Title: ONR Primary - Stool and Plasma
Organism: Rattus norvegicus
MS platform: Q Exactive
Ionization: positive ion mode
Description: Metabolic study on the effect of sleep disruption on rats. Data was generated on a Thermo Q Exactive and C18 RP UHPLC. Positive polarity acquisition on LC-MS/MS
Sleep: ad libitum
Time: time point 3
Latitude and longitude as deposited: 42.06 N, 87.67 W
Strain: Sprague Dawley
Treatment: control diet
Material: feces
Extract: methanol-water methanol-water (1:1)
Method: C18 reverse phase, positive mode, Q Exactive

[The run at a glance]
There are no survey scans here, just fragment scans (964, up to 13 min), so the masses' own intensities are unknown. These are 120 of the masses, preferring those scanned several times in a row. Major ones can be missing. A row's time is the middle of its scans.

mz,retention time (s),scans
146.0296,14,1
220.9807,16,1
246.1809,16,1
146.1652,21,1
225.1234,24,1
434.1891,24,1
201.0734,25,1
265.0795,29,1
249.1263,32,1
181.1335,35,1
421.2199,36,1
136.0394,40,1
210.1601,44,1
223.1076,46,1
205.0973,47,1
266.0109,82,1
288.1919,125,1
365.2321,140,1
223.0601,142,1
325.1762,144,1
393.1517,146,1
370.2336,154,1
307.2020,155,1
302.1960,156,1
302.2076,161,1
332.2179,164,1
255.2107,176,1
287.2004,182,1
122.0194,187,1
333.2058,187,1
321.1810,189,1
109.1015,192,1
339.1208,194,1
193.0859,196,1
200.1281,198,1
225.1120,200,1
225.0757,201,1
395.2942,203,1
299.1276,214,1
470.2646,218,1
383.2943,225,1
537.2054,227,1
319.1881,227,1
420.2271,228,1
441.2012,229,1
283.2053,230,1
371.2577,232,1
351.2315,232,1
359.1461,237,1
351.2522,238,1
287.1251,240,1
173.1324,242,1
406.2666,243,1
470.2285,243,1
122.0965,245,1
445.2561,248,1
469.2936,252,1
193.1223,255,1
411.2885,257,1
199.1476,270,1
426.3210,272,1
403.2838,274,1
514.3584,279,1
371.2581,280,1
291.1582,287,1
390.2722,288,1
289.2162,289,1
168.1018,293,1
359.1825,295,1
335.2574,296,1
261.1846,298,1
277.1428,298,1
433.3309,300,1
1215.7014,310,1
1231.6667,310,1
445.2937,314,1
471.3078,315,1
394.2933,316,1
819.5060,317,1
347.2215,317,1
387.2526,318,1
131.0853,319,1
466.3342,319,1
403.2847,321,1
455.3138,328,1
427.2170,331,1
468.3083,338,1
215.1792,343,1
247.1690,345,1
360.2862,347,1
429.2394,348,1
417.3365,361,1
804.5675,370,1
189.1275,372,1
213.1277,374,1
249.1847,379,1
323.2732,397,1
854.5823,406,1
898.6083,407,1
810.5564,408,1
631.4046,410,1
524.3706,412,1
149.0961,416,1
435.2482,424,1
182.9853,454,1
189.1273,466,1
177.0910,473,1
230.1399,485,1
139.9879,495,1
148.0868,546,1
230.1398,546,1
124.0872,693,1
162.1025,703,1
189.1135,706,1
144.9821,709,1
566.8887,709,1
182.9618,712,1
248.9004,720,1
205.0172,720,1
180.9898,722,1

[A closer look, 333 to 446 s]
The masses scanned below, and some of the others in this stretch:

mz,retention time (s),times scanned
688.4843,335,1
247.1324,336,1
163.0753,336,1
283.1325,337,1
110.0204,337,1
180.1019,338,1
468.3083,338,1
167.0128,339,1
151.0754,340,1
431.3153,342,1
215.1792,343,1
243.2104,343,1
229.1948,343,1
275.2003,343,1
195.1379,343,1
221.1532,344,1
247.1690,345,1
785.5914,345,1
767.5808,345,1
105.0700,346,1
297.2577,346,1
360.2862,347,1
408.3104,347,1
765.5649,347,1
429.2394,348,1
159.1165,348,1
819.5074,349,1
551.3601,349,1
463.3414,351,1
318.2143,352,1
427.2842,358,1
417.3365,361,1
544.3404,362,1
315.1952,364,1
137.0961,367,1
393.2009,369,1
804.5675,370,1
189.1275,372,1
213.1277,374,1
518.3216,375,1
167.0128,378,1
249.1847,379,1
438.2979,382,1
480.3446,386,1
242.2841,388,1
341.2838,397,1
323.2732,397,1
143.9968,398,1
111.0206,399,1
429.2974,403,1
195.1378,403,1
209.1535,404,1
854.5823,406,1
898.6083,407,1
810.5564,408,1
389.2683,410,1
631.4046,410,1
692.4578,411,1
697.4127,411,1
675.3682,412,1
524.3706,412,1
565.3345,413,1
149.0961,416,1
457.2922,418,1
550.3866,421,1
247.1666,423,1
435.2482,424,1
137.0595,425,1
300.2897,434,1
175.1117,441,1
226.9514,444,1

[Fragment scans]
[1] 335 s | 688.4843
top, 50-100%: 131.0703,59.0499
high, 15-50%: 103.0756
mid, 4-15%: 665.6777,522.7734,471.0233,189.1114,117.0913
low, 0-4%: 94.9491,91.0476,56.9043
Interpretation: C33H70NO13+; most likely C33H66O13 as [M+NH4]+. No structure assigned. Estimated probability 0.95. Class: Organooxygen compounds.
Assigned peaks: 59.0499 C3H7O+; 103.0756 C5H11O2+; 117.0913 C6H13O2+; 131.0703 C6H11O3+
Ranked candidates for C33H66O13 [M+NH4]+: CC(O)COC(C)COC(C)COC(C)COC(C)COC(C)COC(C)COC(C)COC(C)COC(C)COC(C)C(=O)O (in silico), p=0.10; CC(O)COC(C)COC(C)COC(C)COC(C)COC(C)COC(C)COC(C)COC(C)COC(C)COCCC(=O)O, p=0.08; other, p=0.82

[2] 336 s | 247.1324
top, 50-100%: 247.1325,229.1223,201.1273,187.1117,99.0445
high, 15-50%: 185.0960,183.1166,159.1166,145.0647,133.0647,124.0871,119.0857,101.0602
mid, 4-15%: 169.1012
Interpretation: Ion formula C15H19O3+; adduct and structure open. Estimated probability 1.00.
Assigned peaks: 99.0445 C5H7O2+; 101.0602 C5H9O2+; 119.0857 C9H11+; 133.0647 C9H9O+; 145.0647 C10H9O+; 159.1166 C12H15+ (loss of C3H4O3); 169.1012 C13H13+ (loss of C2H6O3); 183.1166 C14H15+ (loss of CH2O2 + H2O); 185.0960 C13H13O+ (loss of C2H6O2); 187.1117 C13H15O+ (loss of C2H4O2); 201.1273 C14H17O+ (loss of CH2O2); 229.1223 C15H17O2+ (loss of H2O); 247.1325 C15H19O3+ precursor

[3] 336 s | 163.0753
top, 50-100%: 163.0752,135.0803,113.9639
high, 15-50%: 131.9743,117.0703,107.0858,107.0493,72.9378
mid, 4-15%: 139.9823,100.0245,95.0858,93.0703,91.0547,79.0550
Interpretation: Ion formula C10H11O2+; adduct and structure open. Estimated probability 1.00.
Assigned peaks: 79.0550 C6H7+ (loss of C4H4O2); 91.0547 C7H7+ (loss of C3H4O2); 93.0703 C7H9+ (loss of C3H2O2); 107.0493 C7H7O+ (loss of C3H4O); 107.0858 C8H11+ (loss of C2O2); 117.0703 C9H9+ (loss of CH2O2); 135.0803 C9H11O+ (loss of CO); 163.0752 C10H11O2+ precursor

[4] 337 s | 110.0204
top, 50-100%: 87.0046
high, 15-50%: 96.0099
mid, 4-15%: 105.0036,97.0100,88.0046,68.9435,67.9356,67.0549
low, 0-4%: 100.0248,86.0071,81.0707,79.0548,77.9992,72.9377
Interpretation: Likely inorganic or metal-containing ion. A better scan would help confirm this. Estimated probability 0.89.

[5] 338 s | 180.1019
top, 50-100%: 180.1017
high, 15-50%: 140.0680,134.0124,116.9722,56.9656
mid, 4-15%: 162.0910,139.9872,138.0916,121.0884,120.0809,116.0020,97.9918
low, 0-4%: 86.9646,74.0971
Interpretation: Ion formula C10H14NO2+; adduct and structure open.

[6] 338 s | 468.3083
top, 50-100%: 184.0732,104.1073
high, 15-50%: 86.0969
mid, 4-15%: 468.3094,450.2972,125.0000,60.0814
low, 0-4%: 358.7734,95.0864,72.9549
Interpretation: lysophosphatidylcholine; LPC 14:0; C22H46NO7P; [M+H]+.
Assigned peaks: 60.0814 C3H10N+; 86.0969 C5H12N+; 104.1073 C5H14NO+; 125.0000 C2H6O4P+; 184.0732 C5H15NO4P+; 450.2972 C22H45NO6P+ (loss of H2O); 468.3094 C22H47NO7P+ precursor

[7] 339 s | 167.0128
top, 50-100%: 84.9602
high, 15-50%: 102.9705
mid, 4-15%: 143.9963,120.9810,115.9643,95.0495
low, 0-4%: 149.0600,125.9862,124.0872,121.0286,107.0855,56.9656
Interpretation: Likely inorganic or metal-containing ion. Estimated probability 0.80.

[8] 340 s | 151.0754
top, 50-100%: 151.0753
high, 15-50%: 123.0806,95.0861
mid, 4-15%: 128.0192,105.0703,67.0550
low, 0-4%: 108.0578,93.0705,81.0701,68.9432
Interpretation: Ion formula C9H11O2+; adduct and structure open. Estimated probability 1.00.
Assigned peaks: 67.0550 C5H7+ (loss of C4H4O2); 81.0701 C6H9+ (loss of C3H2O2); 93.0705 C7H9+ (loss of C2H2O2); 95.0861 C7H11+ (loss of C2O2); 105.0703 C8H9+ (loss of CH2O2); 123.0806 C8H11O+ (loss of CO); 151.0753 C9H11O2+ precursor

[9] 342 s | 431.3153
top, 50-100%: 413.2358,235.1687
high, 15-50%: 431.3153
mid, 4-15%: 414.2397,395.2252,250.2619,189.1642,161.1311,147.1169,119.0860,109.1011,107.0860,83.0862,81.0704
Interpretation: Ion formula C27H43O4+; adduct and structure open. A better scan would help confirm this.

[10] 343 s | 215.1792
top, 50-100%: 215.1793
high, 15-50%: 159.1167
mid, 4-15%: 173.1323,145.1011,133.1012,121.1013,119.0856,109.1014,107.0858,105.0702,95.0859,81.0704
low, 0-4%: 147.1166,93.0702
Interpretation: Ion formula C16H23+; adduct and structure open. Estimated probability 1.00.
Assigned peaks: 81.0704 C6H9+; 93.0702 C7H9+; 95.0859 C7H11+; 105.0702 C8H9+; 107.0858 C8H11+; 109.1014 C8H13+; 119.0856 C9H11+ (loss of C7H12); 121.1013 C9H13+ (loss of C7H10); 133.1012 C10H13+ (loss of C6H10); 145.1011 C11H13+ (loss of C5H10); 147.1166 C11H15+ (loss of C5H8); 159.1167 C12H15+ (loss of C4H8); 173.1323 C13H17+ (loss of C3H6); 215.1793 C16H23+ precursor

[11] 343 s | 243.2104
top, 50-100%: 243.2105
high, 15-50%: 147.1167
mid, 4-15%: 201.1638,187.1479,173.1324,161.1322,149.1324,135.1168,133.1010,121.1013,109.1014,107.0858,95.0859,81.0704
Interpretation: Ion formula C18H27+; adduct and structure open. Estimated probability 1.00.
Assigned peaks: 81.0704 C6H9+; 95.0859 C7H11+; 107.0858 C8H11+; 109.1014 C8H13+; 121.1013 C9H13+; 133.1010 C10H13+; 135.1168 C10H15+; 147.1167 C11H15+ (loss of C7H12); 149.1324 C11H17+ (loss of C7H10); 161.1322 C12H17+ (loss of C6H10); 173.1324 C13H17+ (loss of C5H10); 187.1479 C14H19+ (loss of C4H8); 201.1638 C15H21+ (loss of C3H6); 243.2105 C18H27+ precursor

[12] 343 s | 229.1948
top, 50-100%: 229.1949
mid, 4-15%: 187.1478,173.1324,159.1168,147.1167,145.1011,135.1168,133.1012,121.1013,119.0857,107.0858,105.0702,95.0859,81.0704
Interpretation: Ion formula C17H25+; adduct and structure open. Estimated probability 0.99.
Assigned peaks: 81.0704 C6H9+; 95.0859 C7H11+; 105.0702 C8H9+; 107.0858 C8H11+; 119.0857 C9H11+; 121.1013 C9H13+; 133.1012 C10H13+ (loss of C7H12); 135.1168 C10H15+ (loss of C7H10); 145.1011 C11H13+ (loss of C6H12); 147.1167 C11H15+ (loss of C6H10); 159.1168 C12H15+ (loss of C5H10); 173.1324 C13H17+ (loss of C4H8); 187.1478 C14H19+ (loss of C3H6); 229.1949 C17H25+ precursor

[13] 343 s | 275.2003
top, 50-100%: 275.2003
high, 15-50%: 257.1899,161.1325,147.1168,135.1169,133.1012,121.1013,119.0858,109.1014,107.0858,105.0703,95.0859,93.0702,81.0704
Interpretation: Ion formula C18H27O2+; adduct and structure open. Estimated probability 1.00. Class: Fatty Acyls.
Assigned peaks: 81.0704 C6H9+; 93.0702 C7H9+; 95.0859 C7H11+; 105.0703 C8H9+; 107.0858 C8H11+; 109.1014 C8H13+; 119.0858 C9H11+; 121.1013 C9H13+; 133.1012 C10H13+; 135.1169 C10H15+; 147.1168 C11H15+; 161.1325 C12H17+; 257.1899 C18H25O+ (loss of H2O); 275.2003 C18H27O2+ precursor

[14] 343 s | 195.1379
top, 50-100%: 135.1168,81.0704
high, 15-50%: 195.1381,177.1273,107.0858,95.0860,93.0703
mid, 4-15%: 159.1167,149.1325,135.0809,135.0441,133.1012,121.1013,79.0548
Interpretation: Ion formula C12H19O2+; adduct and structure open. Estimated probability 1.00. Class: Lactones.
Assigned peaks: 79.0548 C6H7+; 81.0704 C6H9+; 93.0703 C7H9+; 95.0860 C7H11+; 107.0858 C8H11+ (loss of C4H8O2); 121.1013 C9H13+ (loss of C3H6O2); 133.1012 C10H13+ (loss of C2H6O2); 135.0809 C9H11O+ (loss of C3H8O); 135.1168 C10H15+ (loss of C2H4O2); 149.1325 C11H17+ (loss of CH2O2); 159.1167 C12H15+ (loss of 2 H2O); 177.1273 C12H17O+ (loss of H2O); 195.1381 C12H19O2+ precursor

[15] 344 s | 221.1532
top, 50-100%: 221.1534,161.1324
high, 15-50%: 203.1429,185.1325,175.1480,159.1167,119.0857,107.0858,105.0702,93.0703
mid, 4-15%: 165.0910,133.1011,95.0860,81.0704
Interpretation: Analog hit: Walleminone | C=C1CC(O)C(O)C(C)C(=O)CC2C1CC2(C)C | [M+H-H2O]+ | delta -14.0157 | -CH2. Ion formula C14H21O2+. The formula is firmer than the structure.
Assigned peaks: 81.0704 C6H9+; 93.0703 C7H9+; 95.0860 C7H11+; 105.0702 C8H9+; 107.0858 C8H11+; 119.0857 C9H11+; 133.1011 C10H13+ (loss of C4H8O2); 159.1167 C12H15+ (loss of C2H6O2); 161.1324 C12H17+ (loss of C2H4O2); 165.0910 C10H13O2+ (loss of C4H8); 175.1480 C13H19+ (loss of CH2O2); 185.1325 C14H17+ (loss of 2 H2O); 203.1429 C14H19O+ (loss of H2O); 221.1534 C14H21O2+ precursor

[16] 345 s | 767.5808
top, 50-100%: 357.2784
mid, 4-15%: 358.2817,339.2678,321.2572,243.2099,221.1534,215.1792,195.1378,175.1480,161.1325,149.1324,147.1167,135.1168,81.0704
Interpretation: Tentatively CC(CCC(=O)OC1CCC2(C)C(CCC3C2CC(O)C2(C)C(C(C)CCC(=O)O)CCC32)C1)C1CCC2C3CCC4CC(O)CCC4(C)C3CC(O)C12C or a related isomer (C48H78O7, [M+H]+). Estimated probability 0.51. Class: Steroids and steroid derivatives.
Assigned peaks: 81.0704 C6H9+; 135.1168 C10H15+; 147.1167 C11H15+; 149.1324 C11H17+; 161.1325 C12H17+; 175.1480 C13H19+; 195.1378 C12H19O2+; 215.1792 C16H23+; 221.1534 C14H21O2+; 321.2572 C24H33+; 339.2678 C24H35O+; 357.2784 C24H37O2+

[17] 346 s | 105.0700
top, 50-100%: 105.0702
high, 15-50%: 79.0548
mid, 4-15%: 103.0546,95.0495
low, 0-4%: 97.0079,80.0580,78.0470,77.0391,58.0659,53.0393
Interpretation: Ion formula C8H9+; adduct and structure open.

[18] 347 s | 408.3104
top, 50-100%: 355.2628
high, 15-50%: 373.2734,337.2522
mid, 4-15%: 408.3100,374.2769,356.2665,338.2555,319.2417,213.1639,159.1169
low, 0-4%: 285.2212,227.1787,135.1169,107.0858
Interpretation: Tentatively 7alpha-hydroxy-3-oxo-5beta-cholan-24-oate, CC(CCC(=O)O)C1CCC2C3C(O)CC4CC(=O)CCC4(C)C3CCC12C or a related isomer (C24H38O4, [M+NH4]+). Estimated probability 0.68. Class: Steroids and steroid derivatives.
Assigned peaks: 159.1169 C12H15+; 213.1639 C16H21+; 319.2417 C24H31+; 337.2522 C24H33O+; 355.2628 C24H35O2+ (loss of 2 H2O + NH3); 373.2734 C24H37O3+ (loss of H2O + NH3); 408.3100 C24H42NO4+ precursor

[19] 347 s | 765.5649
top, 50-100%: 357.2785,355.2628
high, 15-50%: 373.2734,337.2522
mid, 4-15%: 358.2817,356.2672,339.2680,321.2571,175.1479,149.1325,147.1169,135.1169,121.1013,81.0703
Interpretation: Tentatively CC(CCC(=O)OC1CCC2(C)C(C1)CC(O)C1C2CCC2(C)C(C(C)CCC(=O)O)CCC12)C1CCC2C3C(=O)CC4CC(O)CCC4(C)C3CCC12C or a related isomer (C48H76O7, [M+H]+). Estimated probability 0.51. Class: Steroids and steroid derivatives. A better scan would help confirm this.
Assigned peaks: 81.0703 C6H9+; 121.1013 C9H13+; 135.1169 C10H15+; 147.1169 C11H15+; 149.1325 C11H17+; 175.1479 C13H19+; 321.2571 C24H33+; 337.2522 C24H33O+; 339.2680 C24H35O+; 355.2628 C24H35O2+; 357.2785 C24H37O2+; 373.2734 C24H37O3+
Ranked candidates: CC(CCC(=O)OC1CCC2(C)C(C1)CC(O)C1C2CCC2(C)C(C(C)CCC(=O)O)CCC12)C1CCC2C3C(=O)CC4CC(O)CCC4(C)C3CCC12C as [M+H]+, p=0.22; CC(CCC(=O)O)C1CCC2C3C(O)CC4CC(OC(=O)CCC(C)C5CCC6C7C(O)CC8CC(O)CCC8(C)C7CC(O)C56C)CCC4(C)C3CCC12C as [M+H-H2O]+, p=0.07; CC(CCC(=O)OC1CCC2(C)C(CCC3C2CC(O)C2(C)C(C(C)CCC(=O)O)CCC32)C1)C1CCC2C3CCC4CC(O)CCC4(C)C3CC(=O)C12C as [M+H]+, p=0.04; other, p=0.67

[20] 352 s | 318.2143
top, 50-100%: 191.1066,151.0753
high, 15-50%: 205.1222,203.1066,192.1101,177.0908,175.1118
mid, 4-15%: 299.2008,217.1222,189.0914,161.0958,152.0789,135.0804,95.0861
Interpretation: Best ion formula, uncertain: C20H29O3+. The selected precursor is its M+1 isotope peak. Estimated probability 0.81.

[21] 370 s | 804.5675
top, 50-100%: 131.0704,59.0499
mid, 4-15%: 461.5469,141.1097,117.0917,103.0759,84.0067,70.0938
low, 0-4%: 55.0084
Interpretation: Best ion formula, uncertain: C39H82NO15+. Estimated probability 0.69.
Assigned peaks: 59.0499 C3H7O+; 103.0759 C5H11O2+; 117.0917 C6H13O2+; 131.0704 C6H11O3+
Ranked candidates for C39H78O15 [M+NH4]+: CC(O)COC(C)COC(C)COC(C)COC(C)COC(C)COC(C)COC(C)COC(C)COC(C)COC(C)COC(C)COC(C)C(=O)O (in silico), p=0.11; CC(O)COC(C)COC(C)COC(C)COC(C)COC(C)COC(C)COC(C)COC(C)COC(C)COC(C)COC(C)COCCC(=O)O, p=0.06; other, p=0.83

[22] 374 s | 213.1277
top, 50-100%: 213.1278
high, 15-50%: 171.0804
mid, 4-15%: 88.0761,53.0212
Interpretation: Best ion formula, uncertain: C15H17O+. Estimated probability 0.59.
Assigned peaks: 171.0804 C12H11O+ (loss of C3H6); 213.1278 C15H17O+ precursor

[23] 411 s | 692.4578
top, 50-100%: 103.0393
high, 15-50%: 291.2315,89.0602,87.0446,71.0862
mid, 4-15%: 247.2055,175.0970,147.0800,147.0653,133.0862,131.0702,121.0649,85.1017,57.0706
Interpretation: Tentatively CCCCCCCCCc1ccc(OCCOCCOCCOCCOCCOCCOCCOCCOCCOCC(=O)O)cc1 or a related isomer (C35H62O12, [M+NH4]+). Estimated probability 0.53.
Assigned peaks: 57.0706 C4H9+; 71.0862 C5H11+; 85.1017 C6H13+; 87.0446 C4H7O2+; 89.0602 C4H9O2+; 103.0393 C4H7O3+; 121.0649 C8H9O+; 131.0702 C6H11O3+; 133.0862 C6H13O3+; 147.0653 C6H11O4+; 147.0800 C10H11O+; 175.0970 C8H15O4+; 247.2055 C17H27O+; 291.2315 C19H31O2+
Ranked candidates for C35H62O12 [M+NH4]+: CCCCCCCCCc1ccc(OCCOCCOCCOCCOCCOCCOCCOCCOCCOCC(=O)O)cc1, p=0.42; CCC(C)CCC(CC)c1ccc(OCCOCCOCCOCCOCCOCCOCCOCCOCCOCC(=O)O)cc1, p=0.06; other, p=0.52

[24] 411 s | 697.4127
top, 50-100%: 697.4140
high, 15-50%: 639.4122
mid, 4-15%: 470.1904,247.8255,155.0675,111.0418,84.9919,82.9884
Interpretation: Elutes with scan 23, and together they fit one molecule, C35H62O12, as [M+NH4]+ there and [M+Na]+ here. Tentatively CCCCCCCCCc1ccc(OCCOCCOCCOCCOCCOCCOCCOCCOCCOCC(=O)O)cc1 or a related isomer (C35H62O12, [M+Na]+). Another ion of the same compound would help confirm this. Estimated probability 0.52.
Assigned peaks: 84.9919 C3HO3+; 111.0418 C4H8NaO2+; 155.0675 C6H12NaO3+; 639.4122 C35H59O10+; 697.4140 C35H62NaO12+ precursor

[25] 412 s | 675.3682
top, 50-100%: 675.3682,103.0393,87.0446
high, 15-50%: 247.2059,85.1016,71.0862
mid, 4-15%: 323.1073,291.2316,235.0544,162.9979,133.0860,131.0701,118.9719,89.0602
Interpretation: Fragments with one fitting formula: 133.0860 C6H13O3+, 131.0701 C6H11O3+, 103.0393 C4H7O3+, 89.0602 C4H9O2+, 87.0446 C4H7O2+, 85.1016 C6H13+, 71.0862 C5H11+.

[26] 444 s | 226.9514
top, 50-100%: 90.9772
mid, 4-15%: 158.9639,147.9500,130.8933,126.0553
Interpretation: Likely salt cluster ion. Estimated probability 0.65.

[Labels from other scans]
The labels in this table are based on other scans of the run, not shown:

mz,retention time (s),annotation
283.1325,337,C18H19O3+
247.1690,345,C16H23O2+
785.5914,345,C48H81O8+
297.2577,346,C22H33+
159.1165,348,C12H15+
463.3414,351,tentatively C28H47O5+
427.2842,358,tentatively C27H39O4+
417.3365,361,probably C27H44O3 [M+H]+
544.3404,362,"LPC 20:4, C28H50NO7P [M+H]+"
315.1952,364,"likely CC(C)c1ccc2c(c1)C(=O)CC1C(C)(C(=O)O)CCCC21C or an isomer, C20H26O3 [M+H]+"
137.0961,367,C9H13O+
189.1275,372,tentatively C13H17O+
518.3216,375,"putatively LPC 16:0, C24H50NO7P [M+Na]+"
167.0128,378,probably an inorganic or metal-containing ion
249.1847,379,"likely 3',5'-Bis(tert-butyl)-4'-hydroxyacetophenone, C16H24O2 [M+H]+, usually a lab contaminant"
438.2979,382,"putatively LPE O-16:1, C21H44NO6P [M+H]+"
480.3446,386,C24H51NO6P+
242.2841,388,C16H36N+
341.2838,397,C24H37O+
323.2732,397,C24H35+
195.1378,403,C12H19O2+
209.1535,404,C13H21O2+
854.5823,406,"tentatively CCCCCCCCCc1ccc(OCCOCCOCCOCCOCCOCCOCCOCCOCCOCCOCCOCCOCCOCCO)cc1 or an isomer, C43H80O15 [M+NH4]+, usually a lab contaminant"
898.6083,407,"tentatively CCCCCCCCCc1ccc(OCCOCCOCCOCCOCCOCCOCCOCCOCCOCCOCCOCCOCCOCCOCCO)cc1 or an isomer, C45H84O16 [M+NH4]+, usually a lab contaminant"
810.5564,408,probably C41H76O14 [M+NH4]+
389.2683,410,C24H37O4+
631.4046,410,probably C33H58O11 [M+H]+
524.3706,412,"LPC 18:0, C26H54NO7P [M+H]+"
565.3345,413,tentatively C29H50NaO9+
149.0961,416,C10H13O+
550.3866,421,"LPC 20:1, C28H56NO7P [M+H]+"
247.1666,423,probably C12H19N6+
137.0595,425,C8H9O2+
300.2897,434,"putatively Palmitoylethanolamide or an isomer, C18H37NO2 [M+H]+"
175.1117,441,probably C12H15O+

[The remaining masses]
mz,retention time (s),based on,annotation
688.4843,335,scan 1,probably C33H66O13 [M+NH4]+
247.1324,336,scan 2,C15H19O3+
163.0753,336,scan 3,C10H11O2+
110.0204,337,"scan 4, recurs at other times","probably an inorganic or metal-containing ion (perhaps background, or a peak's tail)"
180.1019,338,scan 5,probably C10H14NO2+
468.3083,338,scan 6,"LPC 14:0, C22H46NO7P [M+H]+"
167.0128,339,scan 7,probably an inorganic or metal-containing ion
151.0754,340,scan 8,C9H11O2+
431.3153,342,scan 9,probably C27H43O4+
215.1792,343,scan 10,C16H23+
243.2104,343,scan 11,C18H27+
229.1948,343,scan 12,C17H25+
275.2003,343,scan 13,C18H27O2+
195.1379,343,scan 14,C12H19O2+
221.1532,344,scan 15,C14H21O2+
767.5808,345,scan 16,"tentatively CC(CCC(=O)OC1CCC2(C)C(CCC3C2CC(O)C2(C)C(C(C)CCC(=O)O)CCC32)C1)C1CCC2C3CCC4CC(O)CCC4(C)C3CC(O)C12C or an isomer, C48H78O7 [M+H]+"
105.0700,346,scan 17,probably C8H9+
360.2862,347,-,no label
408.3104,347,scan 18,"tentatively 7alpha-hydroxy-3-oxo-5beta-cholan-24-oate or an isomer, C24H38O4 [M+NH4]+"
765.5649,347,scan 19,"tentatively CC(CCC(=O)OC1CCC2(C)C(C1)CC(O)C1C2CCC2(C)C(C(C)CCC(=O)O)CCC12)C1CCC2C3C(=O)CC4CC(O)CCC4(C)C3CCC12C or an isomer, C48H76O7 [M+H]+"
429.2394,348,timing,probably [M+K]+ of the molecule that gives 408.3104 (tentatively 7alpha-hydroxy-3-oxo-5beta-cholan-24-oate or an isomer)
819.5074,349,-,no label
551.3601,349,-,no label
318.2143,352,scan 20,perhaps an isotope peak of C20H29O3+
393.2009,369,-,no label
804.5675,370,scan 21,tentatively C39H82NO15+
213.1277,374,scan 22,tentatively C15H17O+
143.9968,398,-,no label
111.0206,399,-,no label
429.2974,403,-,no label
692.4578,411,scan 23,"tentatively CCCCCCCCCc1ccc(OCCOCCOCCOCCOCCOCCOCCOCCOCCOCC(=O)O)cc1 or an isomer, C35H62O12 [M+NH4]+, usually a lab contaminant"
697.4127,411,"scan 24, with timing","probably [M+Na]+ of the molecule that gives 692.4578 (C35H62O12), usually a lab contaminant"
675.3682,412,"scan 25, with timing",probably [M+2Na-H]+ of the molecule that gives 631.4046 (C33H58O11)
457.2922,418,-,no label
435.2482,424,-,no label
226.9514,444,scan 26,probably a salt cluster ion

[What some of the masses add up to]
- At 347 s, 2 masses probably come from one molecule, tentatively 7alpha-hydroxy-3-oxo-5beta-cholan-24-oate or an isomer (C24H38O4): 408.3104 [M+NH4]+ and 429.2394 [M+K]+.
- At 410 s, 2 masses probably come from one molecule, C33H58O11: 631.4046 [M+H]+ and 675.3682 [M+2Na-H]+.
- At 411 s, 2 masses probably come from one molecule, tentatively CCCCCCCCCc1ccc(OCCOCCOCCOCCOCCOCCOCCOCCOCCOCC(=O)O)cc1 or an isomer (C35H62O12), usually a lab contaminant: 692.4578 [M+NH4]+ and 697.4127 [M+Na]+.